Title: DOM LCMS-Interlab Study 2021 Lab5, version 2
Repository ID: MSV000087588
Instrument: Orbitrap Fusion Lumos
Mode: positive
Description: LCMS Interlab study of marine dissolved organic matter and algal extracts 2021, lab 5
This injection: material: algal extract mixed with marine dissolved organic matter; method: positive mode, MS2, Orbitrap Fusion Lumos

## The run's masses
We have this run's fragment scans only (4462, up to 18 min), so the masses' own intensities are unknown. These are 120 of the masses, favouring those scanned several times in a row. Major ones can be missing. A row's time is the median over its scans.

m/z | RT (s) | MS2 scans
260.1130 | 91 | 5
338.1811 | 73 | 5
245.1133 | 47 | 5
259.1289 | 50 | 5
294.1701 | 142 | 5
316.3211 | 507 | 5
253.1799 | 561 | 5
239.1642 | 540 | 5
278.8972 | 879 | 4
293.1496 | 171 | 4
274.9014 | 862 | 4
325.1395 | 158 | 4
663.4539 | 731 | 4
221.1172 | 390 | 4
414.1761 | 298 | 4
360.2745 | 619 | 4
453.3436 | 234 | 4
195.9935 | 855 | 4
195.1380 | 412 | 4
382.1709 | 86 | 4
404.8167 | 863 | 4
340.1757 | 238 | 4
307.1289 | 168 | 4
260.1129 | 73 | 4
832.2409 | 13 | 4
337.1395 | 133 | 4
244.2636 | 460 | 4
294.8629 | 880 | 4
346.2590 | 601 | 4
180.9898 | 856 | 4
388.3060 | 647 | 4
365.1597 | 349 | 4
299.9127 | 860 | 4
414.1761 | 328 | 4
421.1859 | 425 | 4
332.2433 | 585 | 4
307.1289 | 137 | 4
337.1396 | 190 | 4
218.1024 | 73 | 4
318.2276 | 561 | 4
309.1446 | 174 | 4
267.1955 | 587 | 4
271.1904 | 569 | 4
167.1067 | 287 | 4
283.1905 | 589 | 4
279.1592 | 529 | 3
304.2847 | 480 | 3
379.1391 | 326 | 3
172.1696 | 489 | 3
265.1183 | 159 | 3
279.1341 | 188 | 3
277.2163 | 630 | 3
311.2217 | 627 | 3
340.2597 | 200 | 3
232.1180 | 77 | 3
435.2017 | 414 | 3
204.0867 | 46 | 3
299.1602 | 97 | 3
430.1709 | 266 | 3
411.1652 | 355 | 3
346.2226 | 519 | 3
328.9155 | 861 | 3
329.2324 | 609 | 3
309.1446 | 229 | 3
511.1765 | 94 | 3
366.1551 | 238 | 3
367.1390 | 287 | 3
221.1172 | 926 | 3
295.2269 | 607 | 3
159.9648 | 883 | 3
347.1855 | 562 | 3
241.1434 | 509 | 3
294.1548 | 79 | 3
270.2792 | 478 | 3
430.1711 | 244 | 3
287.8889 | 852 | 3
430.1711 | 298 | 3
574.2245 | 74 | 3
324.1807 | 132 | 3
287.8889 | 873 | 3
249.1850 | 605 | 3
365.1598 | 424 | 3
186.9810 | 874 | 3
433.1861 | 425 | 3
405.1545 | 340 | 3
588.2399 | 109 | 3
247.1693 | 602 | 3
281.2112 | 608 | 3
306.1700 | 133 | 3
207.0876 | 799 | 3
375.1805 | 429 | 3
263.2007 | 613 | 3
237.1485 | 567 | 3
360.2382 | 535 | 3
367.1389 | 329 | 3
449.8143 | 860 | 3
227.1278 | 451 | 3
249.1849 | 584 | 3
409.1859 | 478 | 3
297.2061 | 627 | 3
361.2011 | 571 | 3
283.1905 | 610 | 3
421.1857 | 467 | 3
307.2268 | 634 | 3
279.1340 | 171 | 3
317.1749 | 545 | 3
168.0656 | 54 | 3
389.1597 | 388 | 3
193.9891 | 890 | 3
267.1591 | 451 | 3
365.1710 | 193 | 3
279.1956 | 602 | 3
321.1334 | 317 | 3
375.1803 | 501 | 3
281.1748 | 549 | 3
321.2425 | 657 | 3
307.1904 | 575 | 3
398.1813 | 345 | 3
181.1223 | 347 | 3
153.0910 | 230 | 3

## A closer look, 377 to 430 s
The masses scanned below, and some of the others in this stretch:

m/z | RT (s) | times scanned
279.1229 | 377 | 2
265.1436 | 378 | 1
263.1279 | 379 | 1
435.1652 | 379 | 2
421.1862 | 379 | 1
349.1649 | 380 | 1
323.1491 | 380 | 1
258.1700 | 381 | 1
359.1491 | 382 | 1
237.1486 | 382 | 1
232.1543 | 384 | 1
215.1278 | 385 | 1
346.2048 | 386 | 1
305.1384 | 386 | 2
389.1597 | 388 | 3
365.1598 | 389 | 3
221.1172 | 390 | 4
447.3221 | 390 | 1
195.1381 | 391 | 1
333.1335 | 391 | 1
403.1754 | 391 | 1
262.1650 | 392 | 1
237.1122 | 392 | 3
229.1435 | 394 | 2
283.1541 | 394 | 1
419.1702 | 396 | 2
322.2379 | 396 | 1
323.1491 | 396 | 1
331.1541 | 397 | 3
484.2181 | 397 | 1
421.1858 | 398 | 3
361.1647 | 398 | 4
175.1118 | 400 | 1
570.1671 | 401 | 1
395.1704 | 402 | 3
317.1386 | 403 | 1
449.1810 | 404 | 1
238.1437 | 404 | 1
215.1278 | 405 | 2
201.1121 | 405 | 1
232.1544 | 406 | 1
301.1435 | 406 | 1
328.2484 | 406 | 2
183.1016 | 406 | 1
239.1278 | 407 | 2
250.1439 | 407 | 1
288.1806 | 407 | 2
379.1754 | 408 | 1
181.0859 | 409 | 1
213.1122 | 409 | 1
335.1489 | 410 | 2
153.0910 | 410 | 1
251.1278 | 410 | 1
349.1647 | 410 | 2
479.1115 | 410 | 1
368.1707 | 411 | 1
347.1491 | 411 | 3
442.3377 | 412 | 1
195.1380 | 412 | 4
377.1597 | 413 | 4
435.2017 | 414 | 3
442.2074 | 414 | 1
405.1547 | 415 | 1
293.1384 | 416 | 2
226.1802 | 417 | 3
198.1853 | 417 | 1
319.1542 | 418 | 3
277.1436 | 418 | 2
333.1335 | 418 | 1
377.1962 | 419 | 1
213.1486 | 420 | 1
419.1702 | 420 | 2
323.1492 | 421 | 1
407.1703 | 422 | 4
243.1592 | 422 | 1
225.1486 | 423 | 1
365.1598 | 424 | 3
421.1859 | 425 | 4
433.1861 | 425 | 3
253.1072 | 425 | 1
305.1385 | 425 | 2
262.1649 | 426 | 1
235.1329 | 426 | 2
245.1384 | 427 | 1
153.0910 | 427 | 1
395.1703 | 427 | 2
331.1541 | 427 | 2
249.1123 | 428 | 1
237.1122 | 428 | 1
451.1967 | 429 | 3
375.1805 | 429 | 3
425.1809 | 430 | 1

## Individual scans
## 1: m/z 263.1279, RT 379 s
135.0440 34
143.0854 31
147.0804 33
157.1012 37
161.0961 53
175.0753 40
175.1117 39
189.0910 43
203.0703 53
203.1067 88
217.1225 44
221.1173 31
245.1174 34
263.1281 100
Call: Fragment formulas: 203.1067 C13H15O2+, 203.0703 C12H11O3+. Composition C15H19O4+; not identified further. Estimated probability 1.00.

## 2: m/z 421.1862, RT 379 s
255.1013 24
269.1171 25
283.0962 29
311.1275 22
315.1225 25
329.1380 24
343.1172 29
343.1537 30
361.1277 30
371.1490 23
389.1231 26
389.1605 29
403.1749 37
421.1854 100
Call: Assigned ions: 403.1749 C22H27O7+, 361.1277 C19H21O7+, 343.1537 C20H23O5+, 343.1172 C19H19O6+. Composition C22H29O8+; not identified further. Estimated probability 1.00.

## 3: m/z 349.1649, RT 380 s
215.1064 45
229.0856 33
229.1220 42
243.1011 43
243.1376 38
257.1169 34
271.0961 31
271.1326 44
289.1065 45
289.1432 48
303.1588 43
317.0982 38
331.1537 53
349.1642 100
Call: Peaks explained: 331.1537 C19H23O5+, 289.1432 C17H21O4+. Composition C19H25O6+; not identified further. Estimated probability 1.00.

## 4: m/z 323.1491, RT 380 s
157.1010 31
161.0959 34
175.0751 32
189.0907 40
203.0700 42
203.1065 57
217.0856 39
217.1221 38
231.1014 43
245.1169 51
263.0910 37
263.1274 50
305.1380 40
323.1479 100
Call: Fragment formulas: 263.1274 C15H19O4+, 245.1169 C15H17O3+, 231.1014 C14H15O3+, 203.1065 C13H15O2+. Likely formula C17H22O6 ([M+H]+, ion C17H23O6+). Estimated probability 0.87.

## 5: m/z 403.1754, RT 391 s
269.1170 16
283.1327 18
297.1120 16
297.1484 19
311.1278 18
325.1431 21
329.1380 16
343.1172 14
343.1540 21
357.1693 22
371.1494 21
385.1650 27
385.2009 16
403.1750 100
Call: Losses from the precursor: H2O to 385.1650, CH4O to 371.1494, CH2O2 to 357.1693, C2H4O2 to 343.1540. Assigned ions: 357.1693 C21H25O5+, 343.1540 C20H23O5+, 325.1431 C20H21O4+, 297.1484 C19H21O3+. Likely formula C22H26O7 ([M+H]+, ion C22H27O7+). Estimated probability 0.89.

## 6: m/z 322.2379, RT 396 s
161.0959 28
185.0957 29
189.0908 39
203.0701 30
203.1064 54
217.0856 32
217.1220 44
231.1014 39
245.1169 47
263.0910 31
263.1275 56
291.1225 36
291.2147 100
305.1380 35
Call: Likely formula C19H28O3 ([M+NH4]+, ion C19H32NO3+). Much of the strong signal is not assigned to this ion.

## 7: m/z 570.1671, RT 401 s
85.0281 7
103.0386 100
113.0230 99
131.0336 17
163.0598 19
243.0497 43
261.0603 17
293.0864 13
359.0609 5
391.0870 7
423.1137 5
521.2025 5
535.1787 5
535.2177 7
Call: Likely formula C21H28O17 ([M+NH4]+, ion C21H32NO17+). Estimated probability 0.90. Class: Carboxylic acids and derivatives.

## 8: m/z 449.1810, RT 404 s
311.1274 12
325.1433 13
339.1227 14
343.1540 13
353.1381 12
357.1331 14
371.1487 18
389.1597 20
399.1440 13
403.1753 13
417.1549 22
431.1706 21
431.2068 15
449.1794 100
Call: Losses from the precursor: CH4O to 417.1549, CH2O2 to 403.1753, C2H4O2 to 389.1597. Assigned ions: 389.1597 C21H25O7+, 371.1487 C21H23O6+, 357.1331 C20H21O6+. Composition C23H29O9+; not identified further. Estimated probability 0.99.

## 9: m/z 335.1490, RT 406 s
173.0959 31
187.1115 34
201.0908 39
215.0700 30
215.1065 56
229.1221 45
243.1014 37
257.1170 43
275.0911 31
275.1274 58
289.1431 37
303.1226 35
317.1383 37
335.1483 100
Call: Fragments: 289.1431 C17H21O4+, 275.1274 C16H19O4+, 257.1170 C16H17O3+, 229.1221 C15H17O2+, 215.1065 C14H15O2+, 201.0908 C13H13O2+. Composition C18H23O6+; not identified further. Estimated probability 1.00.

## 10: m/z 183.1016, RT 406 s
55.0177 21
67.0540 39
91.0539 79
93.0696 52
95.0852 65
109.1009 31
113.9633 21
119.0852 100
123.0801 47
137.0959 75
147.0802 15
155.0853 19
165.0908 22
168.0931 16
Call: Assigned product ions: 137.0959 C9H13O+, 119.0852 C9H11+, 95.0852 C7H11+, 91.0539 C7H7+. Composition C10H15O3+; not identified further. Estimated probability 1.00.

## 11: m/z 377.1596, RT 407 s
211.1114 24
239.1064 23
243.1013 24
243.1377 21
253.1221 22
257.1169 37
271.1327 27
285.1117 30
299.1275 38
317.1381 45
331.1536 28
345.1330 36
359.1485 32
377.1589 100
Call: Fragment formulas: 317.1381 C18H21O5+, 299.1275 C18H19O4+. Composition C20H25O7+; not identified further. Estimated probability 1.00.

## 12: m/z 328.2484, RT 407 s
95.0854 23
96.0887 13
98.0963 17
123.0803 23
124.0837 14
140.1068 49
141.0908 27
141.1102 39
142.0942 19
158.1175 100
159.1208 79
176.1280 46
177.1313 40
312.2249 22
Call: Peaks explained: 176.1280 C8H18NO3+, 158.1175 C8H16NO2+, 140.1068 C8H14NO+. [M+H]+ of C18H33NO4; a weak lead is CC(C)CC1NC(=O)CCCCCCCC(C)OC(=O)CC1O or something close to it. Estimated probability 0.60.

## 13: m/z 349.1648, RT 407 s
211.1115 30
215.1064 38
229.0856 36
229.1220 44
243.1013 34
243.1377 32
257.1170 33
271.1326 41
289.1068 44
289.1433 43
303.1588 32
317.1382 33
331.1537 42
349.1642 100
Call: Assigned ions: 331.1537 C19H23O5+, 289.1433 C17H21O4+, 289.1068 C16H17O5+, 229.1220 C15H17O2+. Composition C19H25O6+; not identified further. Estimated probability 1.00.

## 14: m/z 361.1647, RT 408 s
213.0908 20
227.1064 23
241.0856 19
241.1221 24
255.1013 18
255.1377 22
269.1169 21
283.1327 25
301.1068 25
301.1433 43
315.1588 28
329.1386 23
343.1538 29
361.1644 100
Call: Fragment formulas: 343.1538 C20H23O5+, 315.1588 C19H23O4+, 301.1433 C18H21O4+, 301.1068 C17H17O5+, 283.1327 C18H19O3+, 241.1221 C16H17O2+. Composition C20H25O6+; not identified further. Estimated probability 1.00.

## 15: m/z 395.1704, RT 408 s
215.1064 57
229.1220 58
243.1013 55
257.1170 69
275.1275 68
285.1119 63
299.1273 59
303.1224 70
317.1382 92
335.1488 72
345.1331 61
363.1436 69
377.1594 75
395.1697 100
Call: Assigned ions: 377.1594 C20H25O7+, 363.1436 C19H23O7+, 335.1488 C18H23O6+, 317.1382 C18H21O5+, 303.1224 C17H19O5+, 257.1170 C16H17O3+. Likely formula C20H26O8 ([M+H]+, ion C20H27O8+). Estimated probability 0.92.

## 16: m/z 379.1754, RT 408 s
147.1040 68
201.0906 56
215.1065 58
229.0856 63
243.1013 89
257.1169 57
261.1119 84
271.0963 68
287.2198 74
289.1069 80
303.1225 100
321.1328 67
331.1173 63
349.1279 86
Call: Peaks explained: 303.1225 C17H19O5+, 243.1013 C15H15O3+. Likely formula C20H26O7 ([M+H]+, ion C20H27O7+). Estimated probability 0.85.

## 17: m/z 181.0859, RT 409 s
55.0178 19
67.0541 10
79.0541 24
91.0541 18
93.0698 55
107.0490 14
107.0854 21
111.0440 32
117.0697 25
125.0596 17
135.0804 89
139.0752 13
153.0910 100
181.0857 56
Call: Peaks explained: 153.0910 C9H13O2+, 135.0804 C9H11O+, 111.0440 C6H7O2+, 93.0698 C7H9+. Composition C10H13O3+; not identified further. Estimated probability 1.00.

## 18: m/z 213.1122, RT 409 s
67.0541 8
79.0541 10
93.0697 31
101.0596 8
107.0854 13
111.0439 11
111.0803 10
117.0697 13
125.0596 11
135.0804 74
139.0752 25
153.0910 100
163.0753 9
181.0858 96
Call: Assigned product ions: 181.0858 C10H13O3+, 153.0910 C9H13O2+, 135.0804 C9H11O+. Composition C11H17O4+; not identified further. Estimated probability 1.00.

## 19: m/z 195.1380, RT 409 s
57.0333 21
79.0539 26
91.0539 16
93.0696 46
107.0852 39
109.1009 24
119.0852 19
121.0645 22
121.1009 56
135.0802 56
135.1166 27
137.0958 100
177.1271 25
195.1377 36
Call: Assigned product ions: 137.0958 C9H13O+, 121.1009 C9H13+. Composition C12H19O2+; not identified further. Estimated probability 1.00.

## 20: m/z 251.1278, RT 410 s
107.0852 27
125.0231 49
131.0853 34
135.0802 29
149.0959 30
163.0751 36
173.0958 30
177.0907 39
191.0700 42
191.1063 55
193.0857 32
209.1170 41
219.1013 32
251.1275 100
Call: Assigned product ions: 209.1170 C12H17O3+, 191.1063 C12H15O2+, 191.0700 C11H11O3+, 177.0907 C11H13O2+, 163.0751 C10H11O2+, 125.0231 C6H5O3+. Composition C14H19O4+; not identified further. Estimated probability 1.00.

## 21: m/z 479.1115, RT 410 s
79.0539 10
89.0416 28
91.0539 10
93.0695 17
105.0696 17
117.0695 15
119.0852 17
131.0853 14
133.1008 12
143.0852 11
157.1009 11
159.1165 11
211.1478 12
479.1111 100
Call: Low-mass fragments fit 131.0853 C10H11+, 119.0852 C9H11+, 117.0695 C9H9+, 105.0696 C8H9+, 93.0695 C7H9+. Formula candidates: C21H23N2O9S+, score 0.42. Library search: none.

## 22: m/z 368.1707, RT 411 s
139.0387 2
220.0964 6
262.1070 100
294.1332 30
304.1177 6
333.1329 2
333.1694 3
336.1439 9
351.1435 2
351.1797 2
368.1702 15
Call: Assigned product ions: 336.1439 C17H22NO6+, 304.1177 C16H18NO5+, 294.1332 C15H20NO5+, 262.1070 C14H16NO4+, 220.0964 C12H14NO3+. Composition C18H26NO7+; not identified further. Estimated probability 1.00.

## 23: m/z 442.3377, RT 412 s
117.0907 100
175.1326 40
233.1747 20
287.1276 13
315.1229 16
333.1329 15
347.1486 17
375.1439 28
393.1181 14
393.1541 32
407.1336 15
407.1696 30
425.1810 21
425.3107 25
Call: Losses from the precursor: NH3 to 425.3107. Assigned product ions: 425.3107 C21H45O8+, 233.1747 C12H25O4+, 175.1326 C9H19O3+, 117.0907 C6H13O2+. Likely PPG (7), CC(O)COC(C)COC(C)COC(C)COC(C)COC(C)COC(C)CO or a close isomer (C21H44O8, [M+NH4]+). Much of the strong signal is not assigned to this ion.

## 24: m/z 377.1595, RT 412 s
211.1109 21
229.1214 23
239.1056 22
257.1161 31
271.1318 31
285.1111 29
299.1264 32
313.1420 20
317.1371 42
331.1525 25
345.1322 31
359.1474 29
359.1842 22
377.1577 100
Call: Assigned ions: 317.1371 C18H21O5+, 299.1264 C18H19O4+, 257.1161 C16H17O3+. Composition C20H25O7+; not identified further. Estimated probability 1.00.

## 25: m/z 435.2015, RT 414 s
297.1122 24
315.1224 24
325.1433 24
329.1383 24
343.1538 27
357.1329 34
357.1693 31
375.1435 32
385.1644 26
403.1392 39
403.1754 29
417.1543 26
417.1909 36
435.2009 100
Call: Losses from the precursor: H2O to 417.1909, CH4O to 403.1754. Assigned product ions: 417.1909 C23H29O7+, 357.1329 C20H21O6+. Likely formula C23H30O8 ([M+H]+, ion C23H31O8+). Estimated probability 0.87.

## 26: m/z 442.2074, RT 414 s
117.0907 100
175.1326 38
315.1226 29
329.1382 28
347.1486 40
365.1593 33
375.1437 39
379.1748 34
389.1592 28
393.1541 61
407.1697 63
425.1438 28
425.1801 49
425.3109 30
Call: Losses from the precursor: NH3 to 425.1801, H2O + NH3 to 407.1697. Peaks explained: 407.1697 C21H27O8+, 393.1541 C20H25O8+, 117.0907 C6H13O2+. Likely formula C21H28O9 ([M+NH4]+, ion C21H32NO9+). Estimated probability 0.90.

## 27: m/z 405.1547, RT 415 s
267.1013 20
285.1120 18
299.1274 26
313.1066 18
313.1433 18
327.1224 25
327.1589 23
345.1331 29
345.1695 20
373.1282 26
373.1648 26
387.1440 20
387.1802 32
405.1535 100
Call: Losses from the precursor: H2O to 387.1440, CH4O to 373.1282, C2H4O2 to 345.1331. Fragment formulas: 373.1282 C20H21O7+, 345.1331 C19H21O6+, 327.1224 C19H19O5+, 299.1274 C18H19O4+. Composition C21H25O8+; not identified further. Estimated probability 0.98.

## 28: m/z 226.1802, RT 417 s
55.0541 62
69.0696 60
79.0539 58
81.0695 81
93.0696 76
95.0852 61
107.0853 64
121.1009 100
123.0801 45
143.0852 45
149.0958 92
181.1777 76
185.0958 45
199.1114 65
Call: Composition C13H24NO2+; not identified further. This scan alone may not settle the call. Estimated probability 0.98.

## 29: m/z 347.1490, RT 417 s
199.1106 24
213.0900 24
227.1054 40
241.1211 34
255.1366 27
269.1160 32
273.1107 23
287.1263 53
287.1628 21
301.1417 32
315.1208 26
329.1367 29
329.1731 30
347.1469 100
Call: Losses from the precursor: H2O to 329.1367, CH4O to 315.1208, CH2O2 to 301.1417, C2H4O2 to 287.1263. Assigned product ions: 287.1263 C17H19O4+, 269.1160 C17H17O3+, 241.1211 C16H17O2+, 227.1054 C15H15O2+. Likely formula C19H22O6 ([M+H]+, ion C19H23O6+). Estimated probability 0.85.

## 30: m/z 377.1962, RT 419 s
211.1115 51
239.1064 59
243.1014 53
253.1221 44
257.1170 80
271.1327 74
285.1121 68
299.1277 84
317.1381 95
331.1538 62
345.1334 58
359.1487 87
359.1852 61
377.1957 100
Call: Losses from the precursor: H2O to 359.1852, C2H6O to 331.1538. Fragments: 359.1852 C21H27O5+, 331.1538 C19H23O5+, 317.1381 C18H21O5+, 299.1277 C18H19O4+, 271.1327 C17H19O3+, 257.1170 C16H17O3+. Likely formula C21H28O6 ([M+H]+, ion C21H29O6+). Estimated probability 0.86.

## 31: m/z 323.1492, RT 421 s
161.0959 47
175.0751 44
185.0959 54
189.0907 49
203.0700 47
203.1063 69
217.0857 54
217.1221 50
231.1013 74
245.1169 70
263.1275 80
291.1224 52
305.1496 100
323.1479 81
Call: Losses from the precursor: CH4O to 291.1224, C2H4O2 to 263.1275, C6H10O5 to 161.0959. Fragments: 263.1275 C15H19O4+, 245.1169 C15H17O3+, 231.1013 C14H15O3+, 217.0857 C13H13O3+, 203.1063 C13H15O2+, 185.0959 C13H13O+. Likely formula C17H22O6 ([M+H]+, ion C17H23O6+). Estimated probability 0.86.

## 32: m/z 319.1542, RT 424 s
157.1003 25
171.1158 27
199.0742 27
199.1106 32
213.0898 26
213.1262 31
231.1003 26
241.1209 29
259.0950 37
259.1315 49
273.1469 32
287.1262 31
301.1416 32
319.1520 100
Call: Assigned ions: 287.1262 C17H19O4+, 259.1315 C16H19O3+, 259.0950 C15H15O4+, 241.1209 C16H17O2+, 213.1262 C15H17O+, 199.1106 C14H15O+. Composition C18H23O5+; not identified further. Estimated probability 0.99.

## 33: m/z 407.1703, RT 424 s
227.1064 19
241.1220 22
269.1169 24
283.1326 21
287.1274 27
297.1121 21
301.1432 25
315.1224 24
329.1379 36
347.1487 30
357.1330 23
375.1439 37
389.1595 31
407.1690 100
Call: Fragments: 375.1439 C20H23O7+, 329.1379 C19H21O5+. Likely formula C21H26O8 ([M+H]+, ion C21H27O8+). Estimated probability 0.84.

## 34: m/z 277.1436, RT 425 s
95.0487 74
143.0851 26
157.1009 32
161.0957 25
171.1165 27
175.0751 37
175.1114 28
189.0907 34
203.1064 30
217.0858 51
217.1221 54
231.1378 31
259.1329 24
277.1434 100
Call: Composition C16H21O4+; not identified further. Estimated probability 1.00.

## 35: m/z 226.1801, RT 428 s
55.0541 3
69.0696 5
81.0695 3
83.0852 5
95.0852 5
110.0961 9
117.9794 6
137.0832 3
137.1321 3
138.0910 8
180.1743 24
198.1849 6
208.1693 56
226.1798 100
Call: Fragment formulas: 208.1693 C13H22NO+, 180.1743 C12H22N+. Likely formula C13H23NO2 ([M+H]+, ion C13H24NO2+). Estimated probability 0.84.

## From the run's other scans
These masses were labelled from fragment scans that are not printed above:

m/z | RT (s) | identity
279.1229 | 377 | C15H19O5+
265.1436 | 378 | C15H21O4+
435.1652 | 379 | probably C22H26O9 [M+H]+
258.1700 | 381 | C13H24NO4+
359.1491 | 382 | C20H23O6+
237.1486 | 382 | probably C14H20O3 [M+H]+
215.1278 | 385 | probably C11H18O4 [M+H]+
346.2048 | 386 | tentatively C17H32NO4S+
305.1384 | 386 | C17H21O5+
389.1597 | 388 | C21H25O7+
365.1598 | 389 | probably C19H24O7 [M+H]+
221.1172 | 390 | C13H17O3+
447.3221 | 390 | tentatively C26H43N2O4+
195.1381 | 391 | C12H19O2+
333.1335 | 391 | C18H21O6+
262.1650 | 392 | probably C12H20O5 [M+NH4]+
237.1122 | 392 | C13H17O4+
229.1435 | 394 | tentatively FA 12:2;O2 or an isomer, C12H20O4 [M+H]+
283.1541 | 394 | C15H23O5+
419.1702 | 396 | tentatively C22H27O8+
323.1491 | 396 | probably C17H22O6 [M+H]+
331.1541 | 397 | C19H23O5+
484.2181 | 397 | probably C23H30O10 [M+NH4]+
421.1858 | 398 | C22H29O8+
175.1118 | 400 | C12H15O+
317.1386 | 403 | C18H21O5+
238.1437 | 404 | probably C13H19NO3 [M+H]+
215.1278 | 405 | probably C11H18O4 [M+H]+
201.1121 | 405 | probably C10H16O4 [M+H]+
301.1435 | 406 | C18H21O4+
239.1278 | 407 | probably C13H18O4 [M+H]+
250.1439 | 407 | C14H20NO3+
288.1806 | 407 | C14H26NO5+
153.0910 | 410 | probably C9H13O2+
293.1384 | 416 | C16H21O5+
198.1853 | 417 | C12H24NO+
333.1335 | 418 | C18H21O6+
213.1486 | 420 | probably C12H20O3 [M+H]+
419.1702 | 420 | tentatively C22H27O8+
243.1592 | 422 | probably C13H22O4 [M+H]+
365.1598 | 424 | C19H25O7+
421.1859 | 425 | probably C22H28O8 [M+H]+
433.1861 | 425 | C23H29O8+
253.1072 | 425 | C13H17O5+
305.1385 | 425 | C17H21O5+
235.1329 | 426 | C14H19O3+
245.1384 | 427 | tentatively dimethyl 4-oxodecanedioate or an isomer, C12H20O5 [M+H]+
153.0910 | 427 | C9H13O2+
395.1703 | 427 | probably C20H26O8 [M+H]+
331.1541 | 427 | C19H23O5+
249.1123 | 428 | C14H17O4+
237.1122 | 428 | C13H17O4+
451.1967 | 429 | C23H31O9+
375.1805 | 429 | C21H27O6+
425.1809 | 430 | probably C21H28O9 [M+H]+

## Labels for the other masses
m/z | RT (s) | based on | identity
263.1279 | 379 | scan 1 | C15H19O4+
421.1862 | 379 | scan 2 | C22H29O8+
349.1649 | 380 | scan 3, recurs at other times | C19H25O6+ (perhaps background, or a peak's tail)
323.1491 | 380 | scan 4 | probably C17H22O6 [M+H]+
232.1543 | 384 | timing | probably [M+NH4]+ of the molecule that gives 215.1278 (C11H18O4)
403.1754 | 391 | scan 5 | probably C22H26O7 [M+H]+
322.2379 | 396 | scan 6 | probably C19H28O3 [M+NH4]+ (the spectrum may be mixed)
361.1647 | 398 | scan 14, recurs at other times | C20H25O6+ (perhaps background, or a peak's tail)
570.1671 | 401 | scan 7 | probably C21H28O17 [M+NH4]+
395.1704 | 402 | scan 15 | probably C20H26O8 [M+H]+
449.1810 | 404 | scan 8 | C23H29O9+
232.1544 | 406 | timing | probably [M+NH4]+ of the molecule that gives 215.1278 (C11H18O4)
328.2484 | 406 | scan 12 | tentatively CC(C)CC1NC(=O)CCCCCCCC(C)OC(=O)CC1O or an isomer, C18H33NO4 [M+H]+
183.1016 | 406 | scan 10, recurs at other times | C10H15O3+ (perhaps background, or a peak's tail)
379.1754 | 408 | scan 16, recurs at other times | probably C20H26O7 [M+H]+ (perhaps background, or a peak's tail)
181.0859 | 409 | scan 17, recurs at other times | C10H13O3+ (perhaps background, or a peak's tail)
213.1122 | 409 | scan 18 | C11H17O4+
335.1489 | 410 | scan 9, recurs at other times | C18H23O6+ (perhaps background, or a peak's tail)
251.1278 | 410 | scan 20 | C14H19O4+
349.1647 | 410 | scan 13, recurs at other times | C19H25O6+ (perhaps background, or a peak's tail)
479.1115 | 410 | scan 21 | not assigned
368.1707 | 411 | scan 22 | C18H26NO7+
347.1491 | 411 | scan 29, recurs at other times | probably C19H22O6 [M+H]+ (perhaps background, or a peak's tail)
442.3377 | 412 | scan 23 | likely PPG (7) or an isomer, C21H44O8 [M+NH4]+ (the spectrum may be mixed), usually a lab contaminant
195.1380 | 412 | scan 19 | C12H19O2+
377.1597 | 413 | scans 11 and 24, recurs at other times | C20H25O7+ (perhaps background, or a peak's tail)
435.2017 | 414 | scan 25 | probably C23H30O8 [M+H]+
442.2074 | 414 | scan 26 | probably C21H28O9 [M+NH4]+
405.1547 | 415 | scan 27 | C21H25O8+
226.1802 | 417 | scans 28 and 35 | probably C13H23NO2 [M+H]+
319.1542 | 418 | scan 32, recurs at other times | C18H23O5+ (perhaps background, or a peak's tail)
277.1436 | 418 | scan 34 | C16H21O4+
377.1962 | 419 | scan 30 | probably C21H28O6 [M+H]+
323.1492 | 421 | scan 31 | probably C17H22O6 [M+H]+
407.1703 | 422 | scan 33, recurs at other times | probably C21H26O8 [M+H]+ (perhaps background, or a peak's tail)
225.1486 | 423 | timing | probably [M+H-H2O]+ of the molecule that gives 243.1592 (C13H22O4)
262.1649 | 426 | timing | probably [M+NH4]+ of the molecule that gives 245.1384 (tentatively dimethyl 4-oxodecanedioate or an isomer)

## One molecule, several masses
- At 385 s, 2 masses probably come from one molecule, C11H18O4: 215.1278 [M+H]+ and 232.1543 [M+NH4]+.
- At 405 s, 2 masses probably come from one molecule, C11H18O4: 215.1278 [M+H]+ and 232.1544 [M+NH4]+.
- At 422 s, 2 masses probably come from one molecule, C13H22O4: 243.1592 [M+H]+ and 225.1486 [M+H-H2O]+.
- At 427 s, 2 masses probably come from one molecule, tentatively dimethyl 4-oxodecanedioate or an isomer (C12H20O5): 245.1384 [M+H]+ and 262.1649 [M+NH4]+.